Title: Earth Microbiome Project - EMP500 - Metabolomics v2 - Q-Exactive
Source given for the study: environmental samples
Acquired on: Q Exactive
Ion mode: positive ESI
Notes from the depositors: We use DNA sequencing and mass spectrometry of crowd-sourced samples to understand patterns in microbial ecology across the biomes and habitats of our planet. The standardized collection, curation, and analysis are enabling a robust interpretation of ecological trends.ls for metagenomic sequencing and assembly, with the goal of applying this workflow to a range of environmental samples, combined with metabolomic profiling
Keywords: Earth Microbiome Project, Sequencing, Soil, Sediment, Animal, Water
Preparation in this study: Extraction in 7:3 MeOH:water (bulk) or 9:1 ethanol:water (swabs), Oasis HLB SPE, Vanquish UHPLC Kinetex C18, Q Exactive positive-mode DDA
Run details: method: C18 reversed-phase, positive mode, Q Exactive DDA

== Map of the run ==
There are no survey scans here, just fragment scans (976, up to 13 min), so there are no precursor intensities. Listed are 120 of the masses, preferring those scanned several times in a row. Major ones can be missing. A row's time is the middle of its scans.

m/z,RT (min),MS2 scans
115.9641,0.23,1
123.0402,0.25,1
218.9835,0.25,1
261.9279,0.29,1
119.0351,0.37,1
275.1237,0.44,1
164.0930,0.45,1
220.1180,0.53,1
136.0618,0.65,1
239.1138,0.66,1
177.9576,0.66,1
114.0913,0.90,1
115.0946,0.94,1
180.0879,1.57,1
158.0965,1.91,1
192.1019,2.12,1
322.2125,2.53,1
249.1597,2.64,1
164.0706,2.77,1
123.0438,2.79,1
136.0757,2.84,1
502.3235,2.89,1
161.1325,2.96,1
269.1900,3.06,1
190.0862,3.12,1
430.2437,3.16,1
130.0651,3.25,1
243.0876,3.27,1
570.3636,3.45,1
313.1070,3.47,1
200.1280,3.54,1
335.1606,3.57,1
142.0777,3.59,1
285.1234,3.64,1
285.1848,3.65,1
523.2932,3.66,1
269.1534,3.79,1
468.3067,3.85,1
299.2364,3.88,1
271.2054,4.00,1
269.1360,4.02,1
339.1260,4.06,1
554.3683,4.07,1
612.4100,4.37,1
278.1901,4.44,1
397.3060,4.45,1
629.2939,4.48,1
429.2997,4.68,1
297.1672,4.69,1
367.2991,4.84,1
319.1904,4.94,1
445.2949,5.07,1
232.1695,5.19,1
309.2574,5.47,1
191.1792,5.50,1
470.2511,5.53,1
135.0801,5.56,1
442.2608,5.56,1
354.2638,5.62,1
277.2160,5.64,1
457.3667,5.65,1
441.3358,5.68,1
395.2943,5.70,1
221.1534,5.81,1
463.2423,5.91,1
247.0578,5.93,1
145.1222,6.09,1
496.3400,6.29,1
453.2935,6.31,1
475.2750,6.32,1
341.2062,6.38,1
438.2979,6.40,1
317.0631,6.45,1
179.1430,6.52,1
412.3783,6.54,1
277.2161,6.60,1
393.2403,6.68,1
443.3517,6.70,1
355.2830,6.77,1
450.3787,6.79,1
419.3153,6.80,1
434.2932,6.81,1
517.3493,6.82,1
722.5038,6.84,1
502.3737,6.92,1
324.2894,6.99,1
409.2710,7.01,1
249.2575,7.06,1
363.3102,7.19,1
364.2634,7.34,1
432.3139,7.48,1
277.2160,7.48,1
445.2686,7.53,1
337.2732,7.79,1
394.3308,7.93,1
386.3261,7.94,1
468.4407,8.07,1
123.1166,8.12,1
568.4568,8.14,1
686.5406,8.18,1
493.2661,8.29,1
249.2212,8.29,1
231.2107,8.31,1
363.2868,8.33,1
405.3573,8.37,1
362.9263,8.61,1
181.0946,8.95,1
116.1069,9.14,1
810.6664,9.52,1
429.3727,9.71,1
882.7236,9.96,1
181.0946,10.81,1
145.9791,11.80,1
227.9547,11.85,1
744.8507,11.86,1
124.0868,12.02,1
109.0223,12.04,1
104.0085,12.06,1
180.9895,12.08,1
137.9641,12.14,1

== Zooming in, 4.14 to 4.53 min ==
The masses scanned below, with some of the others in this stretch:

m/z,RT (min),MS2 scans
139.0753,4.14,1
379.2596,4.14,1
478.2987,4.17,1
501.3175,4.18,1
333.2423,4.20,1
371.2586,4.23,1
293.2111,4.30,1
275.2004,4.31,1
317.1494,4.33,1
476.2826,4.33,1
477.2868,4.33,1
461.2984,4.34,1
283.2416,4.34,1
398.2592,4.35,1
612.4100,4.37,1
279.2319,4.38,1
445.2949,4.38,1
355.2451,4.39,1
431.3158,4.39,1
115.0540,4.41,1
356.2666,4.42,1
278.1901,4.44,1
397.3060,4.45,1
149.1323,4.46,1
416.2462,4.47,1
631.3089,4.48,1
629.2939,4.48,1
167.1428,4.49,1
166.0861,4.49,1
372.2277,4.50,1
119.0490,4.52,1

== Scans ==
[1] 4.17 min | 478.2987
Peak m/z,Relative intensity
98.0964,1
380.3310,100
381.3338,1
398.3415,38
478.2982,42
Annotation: Tentative composition C27H44NO4S+.
Peak formulas, by exact mass:
  m/z 380.3310 C27H42N+ (loss of H2O4S)
  m/z 398.3415 C27H44NO+ (loss of SO3)
  m/z 478.2982 C27H44NO4S+ precursor

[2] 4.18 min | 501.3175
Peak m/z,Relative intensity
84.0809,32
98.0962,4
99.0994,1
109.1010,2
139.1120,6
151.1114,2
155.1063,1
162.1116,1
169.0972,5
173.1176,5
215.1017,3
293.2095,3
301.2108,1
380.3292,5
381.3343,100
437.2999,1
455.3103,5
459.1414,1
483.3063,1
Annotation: Low-mass fragments fit 139.1120 C9H15O+, 84.0809 C5H10N+. Commonly read as 84.0809 (lysine or pipecolate immonium), though other structures fit. No confident formula. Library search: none.

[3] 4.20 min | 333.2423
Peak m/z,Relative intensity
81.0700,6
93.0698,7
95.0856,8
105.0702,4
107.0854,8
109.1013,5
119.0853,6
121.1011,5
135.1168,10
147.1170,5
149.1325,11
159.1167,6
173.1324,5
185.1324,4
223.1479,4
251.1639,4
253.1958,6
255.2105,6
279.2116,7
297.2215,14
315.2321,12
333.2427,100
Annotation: Likely formula C21H32O3 ([M+H]+, ion C21H33O3+).
Possible structures for C21H32O3 [M+H]+ (probability):
  CC12CCC3C(CCC4CC(O)CCC43C)C1CC=C2C(=O)CO (in silico) (0.10)
  Alfaxalone, CC(=O)C1CCC2C3CCC4CC(O)CCC4(C)C3C(=O)CC12C (0.07)
  CC(=O)C1=CC(O)C2C3CCC4CC(O)CCC4(C)C3CCC12C (0.06)
  CC(=O)C1CC2C3CCC4CC(O)CCC4(C)C3CCC2(C)C1=O (0.04)
  CC(=O)C12OC1CC1C3CCC4CC(O)CCC4(C)C3CCC12C (0.03)
  other (0.70)
Peak formulas, by exact mass:
  m/z 81.0700 C6H9+
  m/z 93.0698 C7H9+
  m/z 95.0856 C7H11+
  m/z 105.0702 C8H9+
  m/z 107.0854 C8H11+
  m/z 109.1013 C8H13+
  m/z 119.0853 C9H11+
  m/z 121.1011 C9H13+
  m/z 135.1168 C10H15+ (loss of C11H18O3)
  m/z 147.1170 C11H15+ (loss of C10H18O3)
  m/z 149.1325 C11H17+ (loss of C10H16O3)
  m/z 159.1167 C12H15+ (loss of C9H18O3)
  m/z 173.1324 C13H17+ (loss of C8H16O3)
  m/z 185.1324 C14H17+ (loss of C7H16O3)
  m/z 251.1639 C15H23O3+ (loss of C6H10)
  m/z 253.1958 C19H25+
  m/z 255.2105 C19H27+ (loss of C2H6O3)
  m/z 297.2215 C21H29O+ (loss of 2 H2O)
  m/z 315.2321 C21H31O2+ (loss of H2O)
  m/z 333.2427 C21H33O3+ precursor

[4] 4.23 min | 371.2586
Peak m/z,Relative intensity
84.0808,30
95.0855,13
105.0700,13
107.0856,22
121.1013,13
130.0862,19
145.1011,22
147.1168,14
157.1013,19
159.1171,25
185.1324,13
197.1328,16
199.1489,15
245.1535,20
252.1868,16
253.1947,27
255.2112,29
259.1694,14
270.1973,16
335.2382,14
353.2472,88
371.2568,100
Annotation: Precursor loses H2O to 353.2472, 2 H2O to 335.2382. Low-mass fragments fit 159.1171 C12H15+, 157.1013 C12H13+, 147.1168 C11H15+, 145.1011 C11H13+, 130.0862 C6H12NO2+, 121.1013 C9H13+, 107.0856 C8H11+, 105.0700 C8H9+, 95.0855 C7H11+, 84.0808 C5H10N+. Commonly read as 84.0808 (lysine or pipecolate immonium), though other structures fit. No confident formula. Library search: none.

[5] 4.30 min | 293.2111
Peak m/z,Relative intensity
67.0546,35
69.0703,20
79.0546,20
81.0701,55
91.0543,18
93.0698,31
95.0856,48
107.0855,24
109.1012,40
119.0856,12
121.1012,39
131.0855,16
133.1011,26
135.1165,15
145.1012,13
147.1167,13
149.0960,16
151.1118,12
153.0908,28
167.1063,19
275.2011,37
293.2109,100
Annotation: The ion is C18H29O3+. Likely class: Fatty Acyls.
Peak formulas, by exact mass:
  m/z 67.0546 C5H7+
  m/z 69.0703 C5H9+
  m/z 79.0546 C6H7+
  m/z 81.0701 C6H9+
  m/z 91.0543 C7H7+
  m/z 93.0698 C7H9+
  m/z 95.0856 C7H11+ (loss of C11H18O3)
  m/z 107.0855 C8H11+ (loss of C10H18O3)
  m/z 109.1012 C8H13+ (loss of C10H16O3)
  m/z 119.0856 C9H11+ (loss of C9H18O3)
  m/z 121.1012 C9H13+ (loss of C9H16O3)
  m/z 131.0855 C10H11+ (loss of C8H18O3)
  m/z 133.1011 C10H13+ (loss of C8H16O3)
  m/z 135.1165 C10H15+ (loss of C8H14O3)
  m/z 145.1012 C11H13+ (loss of C7H16O3)
  m/z 147.1167 C11H15+ (loss of C7H14O3)
  m/z 149.0960 C10H13O+ (loss of C8H16O2)
  m/z 151.1118 C10H15O+ (loss of C8H14O2)
  m/z 153.0908 C9H13O2+ (loss of C9H16O)
  m/z 167.1063 C10H15O2+ (loss of C8H14O)
  m/z 275.2011 C18H27O2+ (loss of H2O)
  m/z 293.2109 C18H29O3+ precursor

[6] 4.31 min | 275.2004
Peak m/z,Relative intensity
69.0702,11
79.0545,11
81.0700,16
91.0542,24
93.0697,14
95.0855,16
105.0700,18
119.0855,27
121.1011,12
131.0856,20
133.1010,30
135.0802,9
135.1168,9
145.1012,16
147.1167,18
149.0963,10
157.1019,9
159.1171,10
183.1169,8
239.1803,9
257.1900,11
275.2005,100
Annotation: The ion is C18H27O2+.
Peak formulas, by exact mass:
  m/z 69.0702 C5H9+
  m/z 79.0545 C6H7+ (loss of C12H20O2)
  m/z 81.0700 C6H9+ (loss of C12H18O2)
  m/z 91.0542 C7H7+ (loss of C11H20O2)
  m/z 93.0697 C7H9+ (loss of C11H18O2)
  m/z 95.0855 C7H11+ (loss of C11H16O2)
  m/z 105.0700 C8H9+ (loss of C10H18O2)
  m/z 119.0855 C9H11+ (loss of C9H16O2)
  m/z 121.1011 C9H13+ (loss of C9H14O2)
  m/z 131.0856 C10H11+ (loss of C8H16O2)
  m/z 133.1010 C10H13+ (loss of C8H14O2)
  m/z 135.0802 C9H11O+ (loss of C9H16O)
  m/z 135.1168 C10H15+ (loss of C8H12O2)
  m/z 145.1012 C11H13+ (loss of C7H14O2)
  m/z 147.1167 C11H15+ (loss of C7H12O2)
  m/z 149.0963 C10H13O+ (loss of C8H14O)
  m/z 157.1019 C12H13+ (loss of C6H14O2)
  m/z 159.1171 C12H15+ (loss of C6H12O2)
  m/z 239.1803 C18H23+ (loss of 2 H2O)
  m/z 257.1900 C18H25O+ (loss of H2O)
  m/z 275.2005 C18H27O2+ precursor

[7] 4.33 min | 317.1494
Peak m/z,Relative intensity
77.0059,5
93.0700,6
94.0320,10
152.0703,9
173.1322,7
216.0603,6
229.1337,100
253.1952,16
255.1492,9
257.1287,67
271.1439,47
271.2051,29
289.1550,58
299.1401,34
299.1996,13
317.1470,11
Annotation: Likely formula C17H20N2O4 ([M+H]+, ion C17H21N2O4+).
Possible structures for C17H20N2O4 [M+H]+ (probability):
  CCC1=C(C)C(=O)NC1=Cc1[nH]c(C=O)c(CCC(=O)O)c1C (in silico) (0.11)
  CCC1=C(C)C(=Cc2[nH]c(C=O)c(CCC(=O)O)c2C)NC1=O (in silico) (0.05)
  other (0.84)
Peak formulas, by exact mass:
  m/z 93.0700 C7H9+
  m/z 152.0703 C8H10NO2+ (loss of C9H11NO2)
  m/z 173.1322 C13H17+ (loss of C4H4N2O4)
  m/z 229.1337 C14H17N2O+ (loss of C3H4O3)
  m/z 255.1492 C16H19N2O+ (loss of CH2O3)
  m/z 257.1287 C15H17N2O2+ (loss of C2H4O2)
  m/z 271.1439 C16H19N2O2+ (loss of CH2O2)
  m/z 289.1550 C16H21N2O3+ (loss of CO)
  m/z 317.1470 C17H21N2O4+ precursor

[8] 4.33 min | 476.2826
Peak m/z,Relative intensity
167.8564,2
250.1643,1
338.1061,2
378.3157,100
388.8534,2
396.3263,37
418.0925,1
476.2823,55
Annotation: Tentative composition C27H42NO4S+.
Peak formulas, by exact mass:
  m/z 378.3157 C27H40N+ (loss of H2O4S)
  m/z 396.3263 C27H42NO+ (loss of SO3)
  m/z 476.2823 C27H42NO4S+ precursor

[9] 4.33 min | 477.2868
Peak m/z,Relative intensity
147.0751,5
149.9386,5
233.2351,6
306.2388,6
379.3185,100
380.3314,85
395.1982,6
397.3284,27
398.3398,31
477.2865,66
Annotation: Tentative composition C27H42NO4S+. The selected precursor is its M+1 isotope peak.

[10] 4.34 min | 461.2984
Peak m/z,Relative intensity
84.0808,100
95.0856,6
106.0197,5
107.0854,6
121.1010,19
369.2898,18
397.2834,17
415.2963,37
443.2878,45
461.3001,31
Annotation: Precursor loses H2O to 443.2878, CH2O2 + H2O to 397.2834. Low-mass fragments fit 121.1010 C9H13+, 107.0854 C8H11+, 95.0856 C7H11+, 84.0808 C5H10N+. Commonly read as 84.0808 (lysine or pipecolate immonium), though other structures fit. No confident formula. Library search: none.

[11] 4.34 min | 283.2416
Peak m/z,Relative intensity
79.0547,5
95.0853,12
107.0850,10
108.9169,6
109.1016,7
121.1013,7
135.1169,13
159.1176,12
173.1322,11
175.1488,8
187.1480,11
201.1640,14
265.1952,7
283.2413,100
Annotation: The ion is C21H31+.
Possible structures for C21H34O2 [M+H-2H2O]+ (probability):
  C=CC1CCC2C3C(O)CC4CC(O)CCC4(C)C3CCC12C (0.07)
  C=CC1CCC2C3CCC4CC(O)CCC4(C)C3CC(O)C12C (0.04)
  other (0.89)
Peak formulas, by exact mass:
  m/z 79.0547 C6H7+
  m/z 95.0853 C7H11+ (loss of C14H20)
  m/z 107.0850 C8H11+ (loss of C13H20)
  m/z 109.1016 C8H13+ (loss of C13H18)
  m/z 121.1013 C9H13+ (loss of C12H18)
  m/z 135.1169 C10H15+ (loss of C11H16)
  m/z 159.1176 C12H15+ (loss of C9H16)
  m/z 173.1322 C13H17+ (loss of C8H14)
  m/z 175.1488 C13H19+ (loss of C8H12)
  m/z 187.1480 C14H19+ (loss of C7H12)
  m/z 201.1640 C15H21+ (loss of C6H10)
  m/z 283.2413 C21H31+ precursor

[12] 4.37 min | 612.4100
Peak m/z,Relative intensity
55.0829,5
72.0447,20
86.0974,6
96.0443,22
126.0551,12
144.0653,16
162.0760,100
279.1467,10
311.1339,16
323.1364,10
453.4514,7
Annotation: Candidate ion formulas, none certain: C33H58NO9+, score 0.69. If C33H58NO9+: assigned product ions: 311.1339 C12H23O9+, 162.0760 C6H12NO4+. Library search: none.

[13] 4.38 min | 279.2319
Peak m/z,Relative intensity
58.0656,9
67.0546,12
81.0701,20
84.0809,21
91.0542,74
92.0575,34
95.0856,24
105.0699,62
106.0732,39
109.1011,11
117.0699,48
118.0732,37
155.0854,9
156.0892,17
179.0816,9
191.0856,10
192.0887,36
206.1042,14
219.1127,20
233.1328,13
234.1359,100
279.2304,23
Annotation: Low-mass fragments fit 109.1011 C8H13+, 105.0699 C8H9+, 95.0856 C7H11+, 91.0542 C7H7+, 81.0701 C6H9+, 67.0546 C5H7+, 58.0656 C3H8N+. Commonly read as 91.0542 (benzyl or tropylium), though other structures fit. No confident formula. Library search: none.

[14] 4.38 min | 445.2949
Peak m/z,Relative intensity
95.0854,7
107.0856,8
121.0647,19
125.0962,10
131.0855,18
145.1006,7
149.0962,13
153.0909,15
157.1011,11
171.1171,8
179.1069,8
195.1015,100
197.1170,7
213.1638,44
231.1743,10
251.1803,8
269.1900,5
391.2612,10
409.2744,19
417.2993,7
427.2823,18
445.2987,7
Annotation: The ion is C27H41O5+.
Peak formulas, by exact mass:
  m/z 95.0854 C7H11+
  m/z 107.0856 C8H11+
  m/z 121.0647 C8H9O+
  m/z 125.0962 C8H13O+
  m/z 131.0855 C10H11+
  m/z 145.1006 C11H13+
  m/z 149.0962 C10H13O+
  m/z 153.0909 C9H13O2+
  m/z 157.1011 C12H13+
  m/z 171.1171 C13H15+
  m/z 179.1069 C11H15O2+
  m/z 195.1015 C11H15O3+
  m/z 197.1170 C11H17O3+
  m/z 213.1638 C16H21+
  m/z 231.1743 C16H23O+
  m/z 269.1900 C19H25O+ (loss of C8H16O4)
  m/z 409.2744 C27H37O3+ (loss of 2 H2O)
  m/z 417.2993 C26H41O4+ (loss of CO)
  m/z 445.2987 C27H41O5+ precursor

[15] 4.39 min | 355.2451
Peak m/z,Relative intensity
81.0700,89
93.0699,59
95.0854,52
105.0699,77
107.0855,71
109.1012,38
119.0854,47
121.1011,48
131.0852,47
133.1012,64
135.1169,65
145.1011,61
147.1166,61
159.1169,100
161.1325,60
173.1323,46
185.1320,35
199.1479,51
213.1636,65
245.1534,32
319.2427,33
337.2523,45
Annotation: Low-mass fragments fit 173.1323 C13H17+, 161.1325 C12H17+, 159.1169 C12H15+, 147.1166 C11H15+, 145.1011 C11H13+, 135.1169 C10H15+, 133.1012 C10H13+, 131.0852 C10H11+, 121.1011 C9H13+, 119.0854 C9H11+, 109.1012 C8H13+, 107.0855 C8H11+, 105.0699 C8H9+, 95.0854 C7H11+, 93.0699 C7H9+, 81.0700 C6H9+. Candidate ion formulas, none certain: C24H35S+, score 0.12; C18H36NaO5+, score 0.10. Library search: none.

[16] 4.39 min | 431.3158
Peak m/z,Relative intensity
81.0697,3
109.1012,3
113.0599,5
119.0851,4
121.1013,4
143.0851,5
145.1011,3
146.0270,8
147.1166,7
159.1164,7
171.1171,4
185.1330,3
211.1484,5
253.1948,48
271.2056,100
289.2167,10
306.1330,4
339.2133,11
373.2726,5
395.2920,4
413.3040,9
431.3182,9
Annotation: The ion is C27H43O4+. Likely class: Steroids and steroid derivatives.
Peak formulas, by exact mass:
  m/z 113.0599 C6H9O2+
  m/z 119.0851 C9H11+
  m/z 121.1013 C9H13+
  m/z 143.0851 C11H11+
  m/z 147.1166 C11H15+
  m/z 159.1164 C12H15+
  m/z 171.1171 C13H15+
  m/z 211.1484 C16H19+
  m/z 253.1948 C19H25+ (loss of C8H18O4)
  m/z 271.2056 C19H27O+ (loss of C8H16O3)
  m/z 289.2167 C19H29O2+ (loss of C8H14O2)
  m/z 373.2726 C24H37O3+ (loss of C3H6O)
  m/z 413.3040 C27H41O3+ (loss of H2O)
  m/z 431.3182 C27H43O4+ precursor

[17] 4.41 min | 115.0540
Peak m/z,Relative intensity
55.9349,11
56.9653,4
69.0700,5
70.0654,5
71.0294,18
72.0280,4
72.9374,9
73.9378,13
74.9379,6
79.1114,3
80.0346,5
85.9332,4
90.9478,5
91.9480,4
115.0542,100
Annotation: Reads as inorganic or metal-containing ion. This scan alone may not settle the call.

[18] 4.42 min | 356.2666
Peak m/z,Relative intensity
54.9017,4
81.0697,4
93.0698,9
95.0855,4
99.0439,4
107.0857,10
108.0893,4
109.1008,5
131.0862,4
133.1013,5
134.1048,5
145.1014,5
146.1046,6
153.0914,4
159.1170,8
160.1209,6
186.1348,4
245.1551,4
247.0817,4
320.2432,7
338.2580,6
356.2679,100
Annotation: Tentative composition C24H35O2+. The selected precursor is its M+1 isotope peak.

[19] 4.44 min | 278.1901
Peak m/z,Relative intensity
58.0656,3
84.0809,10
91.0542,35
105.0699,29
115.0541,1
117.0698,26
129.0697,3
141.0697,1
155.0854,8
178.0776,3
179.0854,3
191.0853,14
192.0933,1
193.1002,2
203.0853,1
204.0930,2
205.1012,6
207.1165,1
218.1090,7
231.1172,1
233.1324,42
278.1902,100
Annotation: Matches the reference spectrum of Amitriptyline. Formula C20H23N, ion [M+H]+, structure CN(C)CCC=C1c2ccccc2CCc2ccccc21.
Peak formulas, by exact mass:
  m/z 58.0656 C3H8N+ dimethyliminium
  m/z 84.0809 C5H10N+ (loss of C15H14)
  m/z 91.0542 C7H7+ benzyl/tropylium
  m/z 105.0699 C8H9+ (loss of C12H15N)
  m/z 115.0541 C9H7+ (loss of C11H17N)
  m/z 117.0698 C9H9+ (loss of C11H15N)
  m/z 129.0697 C10H9+ (loss of C10H15N)
  m/z 141.0697 C11H9+ (loss of C9H15N)
  m/z 155.0854 C12H11+ (loss of C8H13N)
  m/z 179.0854 C14H11+ (loss of C6H13N)
  m/z 191.0853 C15H11+ (loss of C5H13N)
  m/z 193.1002 C15H13+ (loss of C5H11N)
  m/z 205.1012 C16H13+ (*C=C1c2ccccc2CCc2ccccc21)
  m/z 207.1165 C16H15+ (*C=C1c2ccccc2CCc2ccccc21)
  m/z 218.1090 C17H14+•
  m/z 233.1324 C18H17+ (loss of C2H7N)
  m/z 278.1902 C20H24N+ precursor

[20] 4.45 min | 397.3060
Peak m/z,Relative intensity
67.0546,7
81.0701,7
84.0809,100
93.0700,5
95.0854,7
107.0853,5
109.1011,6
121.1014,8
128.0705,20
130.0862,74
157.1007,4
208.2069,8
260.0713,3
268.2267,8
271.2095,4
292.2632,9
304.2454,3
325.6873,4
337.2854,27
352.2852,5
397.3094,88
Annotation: Precursor loses C2H4O2 to 337.2854. Candidate ion formulas, none certain: C22H41N2O4+, score 0.76. Top candidate: [M+H]+ of C22H40N2O4. If C22H41N2O4+: peaks explained: 352.2852 C21H38NO3+, 337.2854 C20H37N2O2+, 292.2632 C19H34NO+, 268.2267 C16H30NO2+, 208.2069 C14H26N+, 157.1007 C12H13+, 130.0862 C6H12NO2+, 128.0705 C6H10NO2+, 121.1014 C9H13+, 109.1011 C8H13+, 107.0853 C8H11+, 95.0854 C7H11+, 93.0700 C7H9+, 84.0809 C5H10N+, 81.0701 C6H9+, 67.0546 C5H7+. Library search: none.

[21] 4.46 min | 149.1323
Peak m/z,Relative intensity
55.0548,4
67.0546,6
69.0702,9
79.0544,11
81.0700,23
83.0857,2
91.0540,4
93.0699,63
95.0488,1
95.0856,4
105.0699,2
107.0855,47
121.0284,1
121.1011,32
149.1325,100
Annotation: The ion is C11H17+.
Peak formulas, by exact mass:
  m/z 55.0548 C4H7+ (loss of C7H10)
  m/z 67.0546 C5H7+ (loss of C6H10)
  m/z 69.0702 C5H9+ (loss of C6H8)
  m/z 79.0544 C6H7+ (loss of C5H10)
  m/z 81.0700 C6H9+ (loss of C5H8)
  m/z 91.0540 C7H7+ (loss of C4H10)
  m/z 93.0699 C7H9+ (loss of C4H8)
  m/z 95.0856 C7H11+ (loss of C4H6)
  m/z 107.0855 C8H11+ (loss of C3H6)
  m/z 121.1011 C9H13+ (loss of C2H4)
  m/z 149.1325 C11H17+ precursor

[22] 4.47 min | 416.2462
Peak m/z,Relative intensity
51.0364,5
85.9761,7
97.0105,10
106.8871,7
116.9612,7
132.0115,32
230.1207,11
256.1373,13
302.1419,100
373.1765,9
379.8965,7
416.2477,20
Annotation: Candidate ion formulas, none certain: C21H38NO5S+, score 0.29. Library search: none.

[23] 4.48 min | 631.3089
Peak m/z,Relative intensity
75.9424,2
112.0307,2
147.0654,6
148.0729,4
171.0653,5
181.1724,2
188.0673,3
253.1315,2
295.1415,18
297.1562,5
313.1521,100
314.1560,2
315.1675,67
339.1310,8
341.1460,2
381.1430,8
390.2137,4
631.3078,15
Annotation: Tentative composition C33H44N4NaO7+.
Peak formulas, by exact mass:
  m/z 147.0654 C6H11O4+
  m/z 148.0729 C7H11NNaO+
  m/z 171.0653 C8H11O4+
  m/z 295.1415 C16H20N2NaO2+
  m/z 297.1562 C13H21N4O4+
  m/z 313.1521 C16H22N2NaO3+
  m/z 315.1675 C16H24N2NaO3+
  m/z 339.1310 C17H20N2NaO4+
  m/z 381.1430 C19H22N2NaO5+
  m/z 631.3078 C33H44N4NaO7+ precursor

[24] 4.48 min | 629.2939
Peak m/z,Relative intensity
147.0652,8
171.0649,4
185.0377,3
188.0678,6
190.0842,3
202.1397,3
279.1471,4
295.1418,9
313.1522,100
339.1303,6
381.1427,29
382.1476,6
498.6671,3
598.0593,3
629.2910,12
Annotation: Likely formula C33H42N4O7 ([M+Na]+, ion C33H42N4NaO7+). Likely class: Tetrapyrroles and derivatives.
Peak formulas, by exact mass:
  m/z 147.0652 C6H11O4+
  m/z 188.0678 C9H11NNaO2+
  m/z 279.1471 C16H20N2NaO+
  m/z 295.1418 C16H20N2NaO2+
  m/z 313.1522 C16H22N2NaO3+
  m/z 381.1427 C19H22N2NaO5+
  m/z 629.2910 C33H42N4NaO7+ precursor

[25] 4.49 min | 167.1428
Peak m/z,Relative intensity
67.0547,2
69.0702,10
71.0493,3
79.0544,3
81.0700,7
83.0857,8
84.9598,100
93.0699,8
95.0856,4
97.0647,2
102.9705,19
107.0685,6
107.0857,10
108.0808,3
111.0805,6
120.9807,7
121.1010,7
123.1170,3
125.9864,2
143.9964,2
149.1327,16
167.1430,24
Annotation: The ion is C11H19O+. Much of the strong signal is not assigned to this ion.

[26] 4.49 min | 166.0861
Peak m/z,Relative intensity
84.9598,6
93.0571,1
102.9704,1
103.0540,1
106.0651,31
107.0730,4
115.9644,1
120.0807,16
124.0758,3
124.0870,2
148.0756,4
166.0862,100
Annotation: Likely formula C9H11NO2 ([M+H]+, ion C9H12NO2+).
Possible structures for C9H11NO2 [M+H]+ (probability):
  3-(4-Aminophenyl)propionic acid, Nc1ccc(CCC(=O)O)cc1 (0.42)
  3-(3-aminophenyl)propanoic acid, Nc1cccc(CCC(=O)O)c1 (0.03)
  other (0.55)
Peak formulas, by exact mass:
  m/z 103.0540 C8H7+ (loss of CH5NO2)
  m/z 106.0651 C7H8N+ (loss of C2H4O2)
  m/z 107.0730 C7H9N+•
  m/z 120.0807 C8H10N+ (loss of CH2O2)
  m/z 124.0758 C7H10NO+ (loss of C2H2O)
  m/z 148.0756 C9H10NO+ (loss of H2O)
  m/z 166.0862 C9H12NO2+ precursor

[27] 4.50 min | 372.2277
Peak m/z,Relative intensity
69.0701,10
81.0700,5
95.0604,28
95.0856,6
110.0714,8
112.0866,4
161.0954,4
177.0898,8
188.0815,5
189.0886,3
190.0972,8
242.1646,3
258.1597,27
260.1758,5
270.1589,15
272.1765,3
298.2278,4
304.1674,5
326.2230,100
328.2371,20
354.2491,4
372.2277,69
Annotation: Likely formula C21H29N3O3 ([M+H]+, ion C21H30N3O3+).
Peak formulas, by exact mass:
  m/z 69.0701 C5H9+
  m/z 81.0700 C6H9+
  m/z 95.0604 C5H7N2+
  m/z 95.0856 C7H11+
  m/z 110.0714 C5H8N3+
  m/z 112.0866 C5H10N3+
  m/z 188.0815 C10H10N3O+ (loss of C11H20O2)
  m/z 190.0972 C10H12N3O+ (loss of C11H18O2)
  m/z 258.1597 C15H20N3O+ (loss of C6H10O2)
  m/z 260.1758 C15H22N3O+ (loss of C6H8O2)
  m/z 326.2230 C20H28N3O+ (loss of CH2O2)
  m/z 372.2277 C21H30N3O3+ precursor

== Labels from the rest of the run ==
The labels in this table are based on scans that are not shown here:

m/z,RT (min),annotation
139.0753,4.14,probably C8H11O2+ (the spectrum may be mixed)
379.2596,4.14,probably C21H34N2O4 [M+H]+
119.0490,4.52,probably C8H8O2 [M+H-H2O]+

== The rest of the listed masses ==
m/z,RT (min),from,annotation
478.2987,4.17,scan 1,tentatively C27H44NO4S+
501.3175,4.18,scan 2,unlabelled
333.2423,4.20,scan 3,probably C21H32O3 [M+H]+
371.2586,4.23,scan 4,unlabelled
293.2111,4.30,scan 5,C18H29O3+
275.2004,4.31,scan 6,C18H27O2+
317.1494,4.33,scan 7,probably C17H20N2O4 [M+H]+
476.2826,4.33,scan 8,tentatively C27H42NO4S+
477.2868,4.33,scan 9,perhaps an isotope peak of C27H42NO4S+
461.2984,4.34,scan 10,unlabelled
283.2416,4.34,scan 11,C21H31+
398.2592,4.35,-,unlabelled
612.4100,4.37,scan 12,unlabelled
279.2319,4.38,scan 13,unlabelled
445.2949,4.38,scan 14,C27H41O5+
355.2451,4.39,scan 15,unlabelled
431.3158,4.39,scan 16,C27H43O4+
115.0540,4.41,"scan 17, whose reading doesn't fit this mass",unlabelled
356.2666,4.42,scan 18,perhaps an isotope peak of C24H35O2+
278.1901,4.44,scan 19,"putatively Amitriptyline, C20H23N [M+H]+"
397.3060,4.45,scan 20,unlabelled
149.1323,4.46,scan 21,C11H17+
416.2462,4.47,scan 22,unlabelled
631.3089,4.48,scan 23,tentatively C33H44N4NaO7+
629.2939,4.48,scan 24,probably C33H42N4O7 [M+Na]+
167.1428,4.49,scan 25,probably C11H19O+ (the spectrum may be mixed)
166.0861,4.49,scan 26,probably C9H11NO2 [M+H]+
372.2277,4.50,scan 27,probably C21H29N3O3 [M+H]+